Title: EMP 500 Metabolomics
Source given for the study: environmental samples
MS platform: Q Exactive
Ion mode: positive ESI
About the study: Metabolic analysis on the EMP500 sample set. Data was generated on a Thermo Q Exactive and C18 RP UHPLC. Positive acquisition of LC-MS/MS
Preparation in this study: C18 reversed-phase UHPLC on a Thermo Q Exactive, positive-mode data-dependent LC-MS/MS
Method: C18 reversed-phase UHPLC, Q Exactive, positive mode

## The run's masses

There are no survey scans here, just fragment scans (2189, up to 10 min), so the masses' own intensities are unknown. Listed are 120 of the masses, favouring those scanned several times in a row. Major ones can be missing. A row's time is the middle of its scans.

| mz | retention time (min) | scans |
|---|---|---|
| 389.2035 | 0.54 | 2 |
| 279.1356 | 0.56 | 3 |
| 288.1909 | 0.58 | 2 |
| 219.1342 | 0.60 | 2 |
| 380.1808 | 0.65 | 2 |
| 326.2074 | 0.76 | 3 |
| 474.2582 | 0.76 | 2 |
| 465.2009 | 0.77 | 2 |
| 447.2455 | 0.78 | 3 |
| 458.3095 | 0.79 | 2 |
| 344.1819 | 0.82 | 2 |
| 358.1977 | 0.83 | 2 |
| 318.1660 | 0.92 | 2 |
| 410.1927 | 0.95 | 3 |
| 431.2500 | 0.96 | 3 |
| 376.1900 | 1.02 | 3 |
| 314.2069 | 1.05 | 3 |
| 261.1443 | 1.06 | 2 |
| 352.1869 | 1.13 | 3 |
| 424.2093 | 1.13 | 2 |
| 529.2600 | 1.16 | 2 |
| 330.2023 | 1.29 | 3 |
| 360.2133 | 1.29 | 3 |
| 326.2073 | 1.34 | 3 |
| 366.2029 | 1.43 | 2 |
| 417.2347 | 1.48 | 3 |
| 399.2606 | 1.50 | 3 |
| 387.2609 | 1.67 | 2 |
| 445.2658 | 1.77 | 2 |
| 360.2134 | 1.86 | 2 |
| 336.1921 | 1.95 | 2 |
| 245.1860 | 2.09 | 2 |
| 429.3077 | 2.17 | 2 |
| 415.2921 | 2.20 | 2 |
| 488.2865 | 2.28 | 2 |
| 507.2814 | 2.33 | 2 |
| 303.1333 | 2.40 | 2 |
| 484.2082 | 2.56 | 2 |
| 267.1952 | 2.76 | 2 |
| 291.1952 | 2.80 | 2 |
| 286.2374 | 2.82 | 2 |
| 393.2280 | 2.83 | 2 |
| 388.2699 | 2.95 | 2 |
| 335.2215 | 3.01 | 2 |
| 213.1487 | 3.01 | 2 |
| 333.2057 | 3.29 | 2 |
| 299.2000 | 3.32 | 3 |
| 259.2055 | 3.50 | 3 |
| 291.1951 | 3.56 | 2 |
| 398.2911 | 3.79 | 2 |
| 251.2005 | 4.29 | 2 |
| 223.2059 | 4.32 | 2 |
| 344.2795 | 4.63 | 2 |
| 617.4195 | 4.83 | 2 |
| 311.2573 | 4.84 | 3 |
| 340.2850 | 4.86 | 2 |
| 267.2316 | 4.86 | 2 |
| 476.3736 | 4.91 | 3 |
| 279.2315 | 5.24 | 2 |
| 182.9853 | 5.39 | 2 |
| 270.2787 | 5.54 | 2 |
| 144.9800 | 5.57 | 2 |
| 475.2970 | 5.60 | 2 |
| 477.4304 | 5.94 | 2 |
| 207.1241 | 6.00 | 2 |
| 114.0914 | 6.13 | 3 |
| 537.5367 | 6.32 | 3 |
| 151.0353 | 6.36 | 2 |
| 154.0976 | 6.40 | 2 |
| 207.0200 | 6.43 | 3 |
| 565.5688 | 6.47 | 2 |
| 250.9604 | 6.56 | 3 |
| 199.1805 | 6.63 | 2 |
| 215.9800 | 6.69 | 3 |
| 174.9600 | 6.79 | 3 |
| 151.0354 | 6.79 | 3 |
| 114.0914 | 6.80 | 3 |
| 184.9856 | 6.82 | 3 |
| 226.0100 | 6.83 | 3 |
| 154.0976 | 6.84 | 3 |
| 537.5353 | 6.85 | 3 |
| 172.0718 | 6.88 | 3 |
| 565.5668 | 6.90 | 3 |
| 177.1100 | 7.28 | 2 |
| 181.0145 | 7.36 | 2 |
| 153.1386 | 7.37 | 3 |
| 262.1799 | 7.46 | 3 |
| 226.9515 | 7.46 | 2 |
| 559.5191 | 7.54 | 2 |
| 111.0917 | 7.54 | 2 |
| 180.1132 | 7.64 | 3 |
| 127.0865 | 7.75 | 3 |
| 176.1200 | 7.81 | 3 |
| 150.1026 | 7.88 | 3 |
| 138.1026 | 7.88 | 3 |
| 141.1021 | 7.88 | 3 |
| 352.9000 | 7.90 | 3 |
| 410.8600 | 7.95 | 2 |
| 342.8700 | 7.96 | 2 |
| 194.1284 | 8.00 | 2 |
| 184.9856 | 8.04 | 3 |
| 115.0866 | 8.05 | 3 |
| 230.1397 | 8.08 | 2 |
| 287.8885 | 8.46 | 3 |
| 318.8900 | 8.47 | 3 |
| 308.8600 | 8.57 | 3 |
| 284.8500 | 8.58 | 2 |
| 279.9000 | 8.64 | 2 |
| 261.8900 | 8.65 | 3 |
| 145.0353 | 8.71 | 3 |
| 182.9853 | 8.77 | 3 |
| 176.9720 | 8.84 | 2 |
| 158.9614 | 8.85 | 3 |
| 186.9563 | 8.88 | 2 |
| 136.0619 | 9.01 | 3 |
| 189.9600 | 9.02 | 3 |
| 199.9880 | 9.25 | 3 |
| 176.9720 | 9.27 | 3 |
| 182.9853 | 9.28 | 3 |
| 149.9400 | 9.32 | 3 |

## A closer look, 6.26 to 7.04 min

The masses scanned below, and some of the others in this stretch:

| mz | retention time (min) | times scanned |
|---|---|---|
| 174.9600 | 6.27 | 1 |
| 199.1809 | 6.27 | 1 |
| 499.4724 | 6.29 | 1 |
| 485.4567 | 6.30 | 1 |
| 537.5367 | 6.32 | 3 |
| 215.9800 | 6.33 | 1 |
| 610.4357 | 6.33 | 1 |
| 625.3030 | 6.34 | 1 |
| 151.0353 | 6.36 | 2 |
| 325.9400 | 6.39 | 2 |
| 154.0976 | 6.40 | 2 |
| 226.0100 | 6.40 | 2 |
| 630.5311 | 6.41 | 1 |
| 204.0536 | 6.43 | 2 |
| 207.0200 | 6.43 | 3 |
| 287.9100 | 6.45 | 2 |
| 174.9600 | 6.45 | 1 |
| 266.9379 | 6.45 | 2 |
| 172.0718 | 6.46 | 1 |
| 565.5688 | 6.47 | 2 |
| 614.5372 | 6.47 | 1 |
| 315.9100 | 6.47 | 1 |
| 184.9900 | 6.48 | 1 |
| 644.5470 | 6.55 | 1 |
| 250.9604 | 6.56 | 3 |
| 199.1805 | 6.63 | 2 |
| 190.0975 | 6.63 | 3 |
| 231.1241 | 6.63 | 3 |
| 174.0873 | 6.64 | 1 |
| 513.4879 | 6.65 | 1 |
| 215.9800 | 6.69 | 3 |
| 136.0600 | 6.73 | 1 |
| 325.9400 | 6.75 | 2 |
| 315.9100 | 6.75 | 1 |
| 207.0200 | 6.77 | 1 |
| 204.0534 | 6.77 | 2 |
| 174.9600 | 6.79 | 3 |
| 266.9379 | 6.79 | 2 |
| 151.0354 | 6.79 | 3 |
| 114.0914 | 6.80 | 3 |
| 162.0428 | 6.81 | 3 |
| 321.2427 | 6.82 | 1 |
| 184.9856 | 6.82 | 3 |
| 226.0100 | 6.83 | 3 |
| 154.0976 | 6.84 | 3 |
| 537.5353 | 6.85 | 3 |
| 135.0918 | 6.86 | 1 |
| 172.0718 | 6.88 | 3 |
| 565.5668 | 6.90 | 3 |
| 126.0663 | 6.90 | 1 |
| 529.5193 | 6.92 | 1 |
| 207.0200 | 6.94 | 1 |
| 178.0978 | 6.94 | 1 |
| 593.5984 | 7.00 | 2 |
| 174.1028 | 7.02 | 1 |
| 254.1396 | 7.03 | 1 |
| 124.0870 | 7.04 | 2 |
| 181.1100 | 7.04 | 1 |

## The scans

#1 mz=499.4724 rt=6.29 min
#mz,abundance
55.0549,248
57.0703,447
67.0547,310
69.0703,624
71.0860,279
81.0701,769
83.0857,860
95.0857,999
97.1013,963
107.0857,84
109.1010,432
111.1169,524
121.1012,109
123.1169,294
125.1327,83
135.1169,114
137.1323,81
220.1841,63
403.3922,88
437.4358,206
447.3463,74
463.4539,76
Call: Tentative composition C31H63O4+. Confidence 0.76.
Assigned peaks: 463.4539 C31H59O2+ (loss of 2 H2O) | 437.4358 C29H57O2+ (loss of C2H6O2) | 403.3922 C28H51O+ | 137.1323 C10H17+ | 135.1169 C10H15+ | 125.1327 C9H17+ | 123.1169 C9H15+ | 121.1012 C9H13+ | 111.1169 C8H15+ | 109.1010 C8H13+ | 107.0857 C8H11+ | 97.1013 C7H13+ | 95.0857 C7H11+ | 83.0857 C6H11+ | 81.0701 C6H9+ | 71.0860 C5H11+ | 69.0703 C5H9+ | 67.0547 C5H7+ | 57.0703 C4H9+ | 55.0549 C4H7+

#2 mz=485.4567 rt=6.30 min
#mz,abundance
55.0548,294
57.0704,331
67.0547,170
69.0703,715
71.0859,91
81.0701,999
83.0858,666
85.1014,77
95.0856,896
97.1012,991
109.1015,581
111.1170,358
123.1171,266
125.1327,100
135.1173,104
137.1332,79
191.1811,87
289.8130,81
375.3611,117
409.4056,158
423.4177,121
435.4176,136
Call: Likely formula C30H60O4 ([M+H]+, ion C30H61O4+). Confidence 0.94.
Assigned peaks: 435.4176 C29H55O2+ | 423.4177 C28H55O2+ (loss of C2H6O2) | 409.4056 C27H53O2+ (loss of C3H8O2) | 137.1332 C10H17+ | 135.1173 C10H15+ | 125.1327 C9H17+ | 123.1171 C9H15+ | 111.1170 C8H15+ | 109.1015 C8H13+ | 97.1012 C7H13+ | 95.0856 C7H11+ | 85.1014 C6H13+ | 83.0858 C6H11+ | 81.0701 C6H9+ | 71.0859 C5H11+ | 69.0703 C5H9+ | 67.0547 C5H7+ | 57.0704 C4H9+ | 55.0548 C4H7+
Ranked candidates for C30H60O4 [M+H]+: 2-[1,2,2-tris(2-hydroxyethyl)cyclodocosyl]ethanol, OCCC1(CCO)CCCCCCCCCCCCCCCCCCCCC1(CCO)CCO, p=0.26 | [1,2,2-tris(hydroxymethyl)cyclohexacosyl]methanol, OCC1(CO)CCCCCCCCCCCCCCCCCCCCCCCCC1(CO)CO, p=0.05 | cyclotriacontane-1,1,2,2-tetrol, OC1(O)CCCCCCCCCCCCCCCCCCCCCCCCCCCCC1(O)O, p=0.05 | something else, p=0.64

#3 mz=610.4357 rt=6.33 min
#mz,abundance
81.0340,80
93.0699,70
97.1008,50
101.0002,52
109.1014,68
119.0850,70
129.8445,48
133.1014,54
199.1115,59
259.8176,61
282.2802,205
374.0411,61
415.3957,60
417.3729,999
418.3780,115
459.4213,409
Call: By mass alone: 133.1014 C10H13+, 119.0850 C9H11+, 109.1014 C8H13+, 93.0699 C7H9+, 81.0340 C5H5O+. No formula scored well. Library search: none.

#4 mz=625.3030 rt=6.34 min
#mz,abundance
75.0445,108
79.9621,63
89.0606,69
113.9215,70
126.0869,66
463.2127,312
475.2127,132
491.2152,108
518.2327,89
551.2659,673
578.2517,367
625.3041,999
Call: Likely formula C36H40N4O6 ([M+H]+, ion C36H41N4O6+). Confidence 0.90.
Assigned peaks: 625.3041 precursor | 551.2659 C33H35N4O4+ (loss of C3H6O2) | 75.0445 C3H7O2+
Ranked candidates for C36H40N4O6 [M+H]+: CCC1c2cc3[nH]c4c(c3C)C(=O)C(C(=O)OC)c4c3nc(cc4[nH]c(cc(n2)C1C)c(C(C)=O)c4C)C(C)C3CCC(=O)OC, p=0.27 | COC(=O)CCc1c2[nH]c(c1C)C=c1[nH]c(c(C)c1C(C)=O)=Cc1[nH]c(c(C)c1C(C)=O)C=c1[nH]c(c(CCC(=O)OC)c1C)=C2, p=0.14 | COC(=O)CCC1=C(C)c2cc3[nH]c(cc3C)cc3[nH]c(cc4nc(cc1n2)C(CCC(=O)OC)=C4C)c(CCC(=O)OC)c3C, p=0.11 | something else, p=0.48

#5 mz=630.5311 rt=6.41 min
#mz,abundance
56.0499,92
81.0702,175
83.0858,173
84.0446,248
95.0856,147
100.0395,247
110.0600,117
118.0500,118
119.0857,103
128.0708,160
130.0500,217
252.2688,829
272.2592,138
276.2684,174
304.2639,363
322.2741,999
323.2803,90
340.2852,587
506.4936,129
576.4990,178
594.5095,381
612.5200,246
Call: Tentative composition C36H72NO7+. Confidence 0.89.
Assigned peaks: 612.5200 C36H70NO6+ (loss of H2O) | 594.5095 C36H68NO5+ (loss of 2 H2O) | 576.4990 C36H66NO4+ (loss of 3 H2O) | 506.4936 C33H64NO2+ (loss of C3H8O5) | 340.2852 C20H38NO3+ | 322.2741 C20H36NO2+ | 304.2639 C20H34NO+ | 276.2684 C19H34N+ | 272.2592 C16H34NO2+ | 252.2688 C17H34N+ | 119.0857 C9H11+ | 95.0856 C7H11+ | 83.0858 C6H11+ | 81.0702 C6H9+

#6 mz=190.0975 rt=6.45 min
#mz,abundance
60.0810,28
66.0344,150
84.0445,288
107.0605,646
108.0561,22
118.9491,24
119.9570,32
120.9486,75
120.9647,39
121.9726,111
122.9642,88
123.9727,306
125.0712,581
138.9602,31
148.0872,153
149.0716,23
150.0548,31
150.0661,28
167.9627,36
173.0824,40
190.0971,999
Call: Likely formula C10H11N3O ([M+H]+, ion C10H12N3O+). Confidence 0.92.
Assigned peaks: 190.0971 precursor | 150.0661 C7H8N3O+ (loss of C3H4) | 148.0872 C8H10N3+ (loss of C2H2O) | 125.0712 C6H9N2O+ (loss of C4H3N) | 107.0605 C6H7N2+ (loss of C4H5NO) | 84.0445 C4H6NO+ (loss of C6H6N2) | 66.0344 C4H4N+ (loss of C6H8N2O)
Ranked candidates for C10H11N3O [M+H]+: Cc1cc(C)n2c(=O)cc(C)nc2n1 (in silico), p=0.20 | something else, p=0.80

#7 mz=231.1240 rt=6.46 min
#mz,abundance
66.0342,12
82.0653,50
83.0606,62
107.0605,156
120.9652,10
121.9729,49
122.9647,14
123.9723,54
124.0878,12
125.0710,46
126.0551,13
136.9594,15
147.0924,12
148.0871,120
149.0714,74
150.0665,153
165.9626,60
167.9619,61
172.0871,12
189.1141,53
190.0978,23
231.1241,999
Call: Likely formula C12H14N4O ([M+H]+, ion C12H15N4O+). Confidence 0.95.
Assigned peaks: 231.1241 precursor | 190.0978 C10H12N3O+ (loss of C2H3N) | 189.1141 C10H13N4+ (loss of C2H2O) | 172.0871 C10H10N3+ (loss of C2H5NO) | 150.0665 C7H8N3O+ (loss of C5H7N) | 149.0714 C8H9N2O+ (loss of C4H6N2) | 148.0871 C8H10N3+ (loss of C4H5NO) | 147.0924 C9H11N2+ (loss of C3H4N2O) | 125.0710 C6H9N2O+ (loss of C6H6N2) | 124.0878 C6H10N3+ (loss of C6H5NO) | 107.0605 C6H7N2+ (loss of C6H8N2O) | 83.0606 C4H7N2+ (loss of C8H8N2O) | 82.0653 C5H8N+ (loss of C7H7N3O) | 66.0342 C4H4N+ (loss of C8H11N3O)
Ranked candidates for C12H14N4O [M+H]+: Cc1cc(-n2c(C)nc(C)cc2=O)nc(C)n1 (in silico), p=0.06 | Cc1cc(N2N=C(C3CC3)CC2=O)nc(C)n1, p=0.04 | something else, p=0.90

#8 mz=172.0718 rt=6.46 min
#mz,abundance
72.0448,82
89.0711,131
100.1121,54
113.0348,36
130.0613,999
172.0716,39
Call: Likely formula C6H9N3O3 ([M+H]+, ion C6H10N3O3+). Confidence 0.91.
Assigned peaks: 172.0716 precursor | 130.0613 C4H8N3O2+ (loss of C2H2O) | 89.0711 C3H9N2O+ (loss of C3HNO2) | 72.0448 C3H6NO+ (loss of C3H4N2O2)
Ranked candidates for C6H9N3O3 [M+H]+: 1-[2-(nitromethylidene)imidazolidin-1-yl]ethanone, CC(=O)N1CCNC1=C[N+](=O)[O-], p=0.11 | something else, p=0.89

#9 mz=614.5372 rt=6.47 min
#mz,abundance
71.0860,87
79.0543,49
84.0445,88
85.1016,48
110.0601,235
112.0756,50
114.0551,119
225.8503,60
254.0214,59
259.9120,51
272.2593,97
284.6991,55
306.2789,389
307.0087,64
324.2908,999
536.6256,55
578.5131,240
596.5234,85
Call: Formula only (level 4): C36H71NO6, [M+H]+.
Assigned peaks: 596.5234 C36H70NO5+ (loss of H2O) | 578.5131 C36H68NO4+ (loss of 2 H2O) | 324.2908 C20H38NO2+ | 306.2789 C20H36NO+ | 272.2593 C16H34NO2+ | 114.0551 C5H8NO2+ | 112.0756 C6H10NO+ | 110.0601 C6H8NO+ | 85.1016 C6H13+ | 84.0445 C4H6NO+ | 79.0543 C6H7+ | 71.0860 C5H11+

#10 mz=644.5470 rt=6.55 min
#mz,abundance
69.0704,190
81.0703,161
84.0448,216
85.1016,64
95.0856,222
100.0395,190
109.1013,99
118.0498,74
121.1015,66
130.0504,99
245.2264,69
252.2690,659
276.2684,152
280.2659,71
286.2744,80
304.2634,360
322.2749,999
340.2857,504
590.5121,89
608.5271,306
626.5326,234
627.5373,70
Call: Tentative composition C37H74NO7+. Confidence 0.61.
Assigned peaks: 626.5326 C37H72NO6+ (loss of H2O) | 608.5271 C37H70NO5+ (loss of 2 H2O) | 340.2857 C20H38NO3+ | 322.2749 C20H36NO2+ | 304.2634 C20H34NO+ | 286.2744 C17H36NO2+ | 276.2684 C19H34N+ | 252.2690 C17H34N+ | 245.2264 C18H29+ | 130.0504 C5H8NO3+ | 121.1015 C9H13+ | 118.0498 C4H8NO3+ | 109.1013 C8H13+ | 100.0395 C4H6NO2+ | 95.0856 C7H11+ | 85.1016 C6H13+ | 84.0448 C4H6NO+ | 81.0703 C6H9+ | 69.0704 C5H9+

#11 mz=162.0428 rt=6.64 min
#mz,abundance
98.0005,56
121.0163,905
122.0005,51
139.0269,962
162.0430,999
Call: Reads as calcium adduct ion (CaC2H10N4O2+). Confidence 0.67.

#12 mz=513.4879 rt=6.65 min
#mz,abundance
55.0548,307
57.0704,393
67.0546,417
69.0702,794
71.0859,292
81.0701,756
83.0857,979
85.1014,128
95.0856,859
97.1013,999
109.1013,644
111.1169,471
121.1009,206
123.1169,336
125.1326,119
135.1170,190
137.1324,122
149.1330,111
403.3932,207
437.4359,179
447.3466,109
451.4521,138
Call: Composition C32H65O4+; not identified further. Confidence 0.99.
Assigned peaks: 451.4521 C30H59O2+ (loss of C2H6O2) | 437.4359 C29H57O2+ (loss of C3H8O2) | 149.1330 C11H17+ | 137.1324 C10H17+ | 135.1170 C10H15+ | 125.1326 C9H17+ | 123.1169 C9H15+ | 121.1009 C9H13+ | 111.1169 C8H15+ | 109.1013 C8H13+ | 97.1013 C7H13+ | 95.0856 C7H11+ | 85.1014 C6H13+ | 83.0857 C6H11+ | 81.0701 C6H9+ | 71.0859 C5H11+ | 69.0702 C5H9+ | 67.0546 C5H7+ | 57.0704 C4H9+ | 55.0548 C4H7+

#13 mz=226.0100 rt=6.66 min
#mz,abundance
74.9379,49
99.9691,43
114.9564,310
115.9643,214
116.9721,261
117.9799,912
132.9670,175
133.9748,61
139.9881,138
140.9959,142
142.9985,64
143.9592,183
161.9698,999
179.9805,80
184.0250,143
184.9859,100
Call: Likely inorganic or metal-containing ion. Confidence 0.80.

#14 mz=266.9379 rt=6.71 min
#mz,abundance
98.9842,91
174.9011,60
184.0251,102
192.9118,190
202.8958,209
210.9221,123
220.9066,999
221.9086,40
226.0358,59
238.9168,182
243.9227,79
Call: Likely inorganic or metal-containing ion. Confidence 0.80.

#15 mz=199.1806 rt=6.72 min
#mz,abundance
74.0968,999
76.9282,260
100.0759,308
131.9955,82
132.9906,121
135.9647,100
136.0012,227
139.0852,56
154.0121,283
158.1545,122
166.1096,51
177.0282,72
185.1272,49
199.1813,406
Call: Tentative composition C11H23N2O+. Confidence 0.52.
Assigned peaks: 199.1813 precursor | 158.1545 C9H20NO+ (loss of C2H3N) | 100.0759 C5H10NO+ (loss of C6H13N) | 74.0968 C4H12N+ (loss of C7H11NO)
Ranked candidates for C11H22N2O [M+H]+: 3-cyclohexyl-1,1-diethylurea, CCN(CC)C(=O)NC1CCCCC1, p=0.25 | something else, p=0.75

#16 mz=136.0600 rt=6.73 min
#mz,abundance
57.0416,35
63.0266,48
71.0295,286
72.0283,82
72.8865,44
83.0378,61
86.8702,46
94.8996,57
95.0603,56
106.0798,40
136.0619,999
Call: Tentative composition C4H10NO4+. A better scan would help confirm this.

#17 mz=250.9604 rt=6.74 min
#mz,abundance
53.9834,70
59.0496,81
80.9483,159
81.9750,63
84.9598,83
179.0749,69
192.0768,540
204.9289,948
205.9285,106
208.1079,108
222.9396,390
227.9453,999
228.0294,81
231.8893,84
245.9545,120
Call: Likely inorganic or metal-containing ion. Confidence 0.80.

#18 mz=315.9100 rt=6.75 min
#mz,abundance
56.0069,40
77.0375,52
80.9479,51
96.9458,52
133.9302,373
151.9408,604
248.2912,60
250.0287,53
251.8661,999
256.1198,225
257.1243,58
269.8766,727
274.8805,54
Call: Likely inorganic or metal-containing ion. Confidence 0.80.

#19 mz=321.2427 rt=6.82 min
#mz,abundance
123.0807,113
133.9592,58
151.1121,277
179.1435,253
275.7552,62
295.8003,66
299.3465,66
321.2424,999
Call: Composition C20H33O3+; not identified further. Confidence 0.99.
Assigned peaks: 321.2424 precursor | 179.1435 C12H19O+ (loss of C8H14O2) | 151.1121 C10H15O+ (loss of C10H18O2) | 123.0807 C8H11O+ (loss of C12H22O2)

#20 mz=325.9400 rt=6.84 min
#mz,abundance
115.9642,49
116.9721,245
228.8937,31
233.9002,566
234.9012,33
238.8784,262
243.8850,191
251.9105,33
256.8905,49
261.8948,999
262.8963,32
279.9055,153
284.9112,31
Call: Likely inorganic or metal-containing ion. Confidence 0.80.

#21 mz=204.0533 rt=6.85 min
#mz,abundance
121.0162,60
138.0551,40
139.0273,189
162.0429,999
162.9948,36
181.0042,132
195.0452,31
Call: Likely formula C8H11N3O ([M+K]+, ion C8H11KN3O+). This ion alone may not settle the call. Confidence 0.81.
Assigned peaks: 162.0429 C6H9KN3+ (loss of C2H2O) | 139.0273 C4H8KN2O+ (loss of C4H3N) | 121.0162 C4H6KN2+ (loss of C4H5NO)

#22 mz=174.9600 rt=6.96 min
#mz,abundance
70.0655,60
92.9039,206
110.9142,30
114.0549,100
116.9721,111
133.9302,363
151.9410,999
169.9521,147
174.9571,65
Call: Likely inorganic or metal-containing ion. Confidence 0.80.

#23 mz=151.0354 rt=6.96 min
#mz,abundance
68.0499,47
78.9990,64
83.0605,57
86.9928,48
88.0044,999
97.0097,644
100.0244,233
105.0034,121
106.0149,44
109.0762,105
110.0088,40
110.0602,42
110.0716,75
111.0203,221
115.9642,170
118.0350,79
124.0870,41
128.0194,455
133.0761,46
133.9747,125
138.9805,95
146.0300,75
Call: Reads as magnesium adduct ion (MgC5H7N2O2+). A better scan would help confirm this. Confidence 0.80.

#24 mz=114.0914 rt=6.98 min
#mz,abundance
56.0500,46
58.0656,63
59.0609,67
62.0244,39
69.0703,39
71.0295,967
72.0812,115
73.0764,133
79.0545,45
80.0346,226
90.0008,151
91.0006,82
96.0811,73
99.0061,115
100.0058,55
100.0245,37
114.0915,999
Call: Composition C6H12NO+; not identified further. Much of the strong signal is not assigned to this ion.

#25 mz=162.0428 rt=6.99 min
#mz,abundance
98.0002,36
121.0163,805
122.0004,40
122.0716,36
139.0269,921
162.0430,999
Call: Composition C6H9KN3+; not identified further. This ion alone may not settle the call.

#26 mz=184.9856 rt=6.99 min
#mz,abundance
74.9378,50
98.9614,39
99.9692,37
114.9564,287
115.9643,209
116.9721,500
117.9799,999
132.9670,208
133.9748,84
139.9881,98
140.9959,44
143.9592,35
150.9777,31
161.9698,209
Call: Likely inorganic or metal-containing ion. Confidence 0.80.

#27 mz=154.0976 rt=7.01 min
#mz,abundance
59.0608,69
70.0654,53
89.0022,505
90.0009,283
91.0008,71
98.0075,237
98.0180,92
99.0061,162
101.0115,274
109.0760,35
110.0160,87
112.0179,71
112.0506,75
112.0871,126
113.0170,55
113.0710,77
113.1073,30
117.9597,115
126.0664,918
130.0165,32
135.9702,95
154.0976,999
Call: Likely formula C7H11N3O ([M+H]+, ion C7H12N3O+).

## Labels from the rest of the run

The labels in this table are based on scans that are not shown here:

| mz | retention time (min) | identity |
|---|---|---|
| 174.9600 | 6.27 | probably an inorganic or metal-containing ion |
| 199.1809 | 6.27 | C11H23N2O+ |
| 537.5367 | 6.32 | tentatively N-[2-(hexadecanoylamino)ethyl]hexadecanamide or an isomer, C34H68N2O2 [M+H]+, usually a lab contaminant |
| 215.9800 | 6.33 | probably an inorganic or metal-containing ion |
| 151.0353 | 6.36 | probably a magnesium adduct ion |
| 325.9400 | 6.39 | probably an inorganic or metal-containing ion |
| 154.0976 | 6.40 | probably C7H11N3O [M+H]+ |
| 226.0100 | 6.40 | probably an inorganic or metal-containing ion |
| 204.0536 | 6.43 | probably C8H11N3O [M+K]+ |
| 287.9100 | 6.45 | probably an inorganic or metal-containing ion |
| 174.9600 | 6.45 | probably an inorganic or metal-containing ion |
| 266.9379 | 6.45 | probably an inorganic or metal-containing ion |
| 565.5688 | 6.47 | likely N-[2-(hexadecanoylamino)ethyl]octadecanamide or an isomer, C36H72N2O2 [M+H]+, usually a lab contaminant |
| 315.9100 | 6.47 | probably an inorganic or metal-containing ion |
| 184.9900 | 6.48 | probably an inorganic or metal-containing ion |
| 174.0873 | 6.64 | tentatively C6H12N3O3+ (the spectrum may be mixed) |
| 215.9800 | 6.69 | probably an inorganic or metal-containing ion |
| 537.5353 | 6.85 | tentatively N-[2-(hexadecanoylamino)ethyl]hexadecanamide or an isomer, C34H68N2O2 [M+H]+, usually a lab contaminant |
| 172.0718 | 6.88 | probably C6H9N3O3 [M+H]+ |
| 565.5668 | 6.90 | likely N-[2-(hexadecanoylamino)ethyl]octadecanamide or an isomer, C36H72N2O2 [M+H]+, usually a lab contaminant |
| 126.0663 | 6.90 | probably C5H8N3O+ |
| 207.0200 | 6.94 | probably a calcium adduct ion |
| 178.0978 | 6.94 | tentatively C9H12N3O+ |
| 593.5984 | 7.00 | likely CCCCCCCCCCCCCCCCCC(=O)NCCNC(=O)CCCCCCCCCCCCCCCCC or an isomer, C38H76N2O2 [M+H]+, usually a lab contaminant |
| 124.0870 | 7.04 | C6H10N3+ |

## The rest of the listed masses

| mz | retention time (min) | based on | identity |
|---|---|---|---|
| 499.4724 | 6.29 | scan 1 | tentatively C31H63O4+ |
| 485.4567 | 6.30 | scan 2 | probably C30H60O4 [M+H]+ |
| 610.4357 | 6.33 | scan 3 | unlabelled |
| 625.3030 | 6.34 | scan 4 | probably C36H40N4O6 [M+H]+ |
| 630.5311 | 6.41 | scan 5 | tentatively C36H72NO7+ |
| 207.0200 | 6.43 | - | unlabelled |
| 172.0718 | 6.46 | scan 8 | probably C6H9N3O3 [M+H]+ |
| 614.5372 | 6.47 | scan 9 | probably C36H71NO6 [M+H]+ |
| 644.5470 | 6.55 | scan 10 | tentatively C37H74NO7+ |
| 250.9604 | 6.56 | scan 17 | probably an inorganic or metal-containing ion |
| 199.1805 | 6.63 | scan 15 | tentatively C11H23N2O+ |
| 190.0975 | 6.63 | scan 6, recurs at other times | probably C10H11N3O [M+H]+ (perhaps background, or a peak's tail) |
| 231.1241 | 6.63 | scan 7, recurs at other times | probably C12H14N4O [M+H]+ (perhaps background, or a peak's tail) |
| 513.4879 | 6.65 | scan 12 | C32H65O4+ |
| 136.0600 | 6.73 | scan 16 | tentatively C4H10NO4+ |
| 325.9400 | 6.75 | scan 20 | probably an inorganic or metal-containing ion |
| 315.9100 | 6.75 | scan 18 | probably an inorganic or metal-containing ion |
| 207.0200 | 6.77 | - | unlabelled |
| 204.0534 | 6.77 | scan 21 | probably C8H11N3O [M+K]+ |
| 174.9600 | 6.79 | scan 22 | probably an inorganic or metal-containing ion |
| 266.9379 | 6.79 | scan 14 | probably an inorganic or metal-containing ion |
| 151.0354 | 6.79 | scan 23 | probably a magnesium adduct ion |
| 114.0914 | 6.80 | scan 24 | probably C6H12NO+ (the spectrum may be mixed) |
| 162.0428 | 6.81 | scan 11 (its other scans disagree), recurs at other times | probably a calcium adduct ion (perhaps background, or a peak's tail) |
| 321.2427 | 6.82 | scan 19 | C20H33O3+ |
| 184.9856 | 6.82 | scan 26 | probably an inorganic or metal-containing ion |
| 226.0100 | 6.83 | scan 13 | probably an inorganic or metal-containing ion |
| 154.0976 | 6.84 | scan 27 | probably C7H11N3O [M+H]+ |
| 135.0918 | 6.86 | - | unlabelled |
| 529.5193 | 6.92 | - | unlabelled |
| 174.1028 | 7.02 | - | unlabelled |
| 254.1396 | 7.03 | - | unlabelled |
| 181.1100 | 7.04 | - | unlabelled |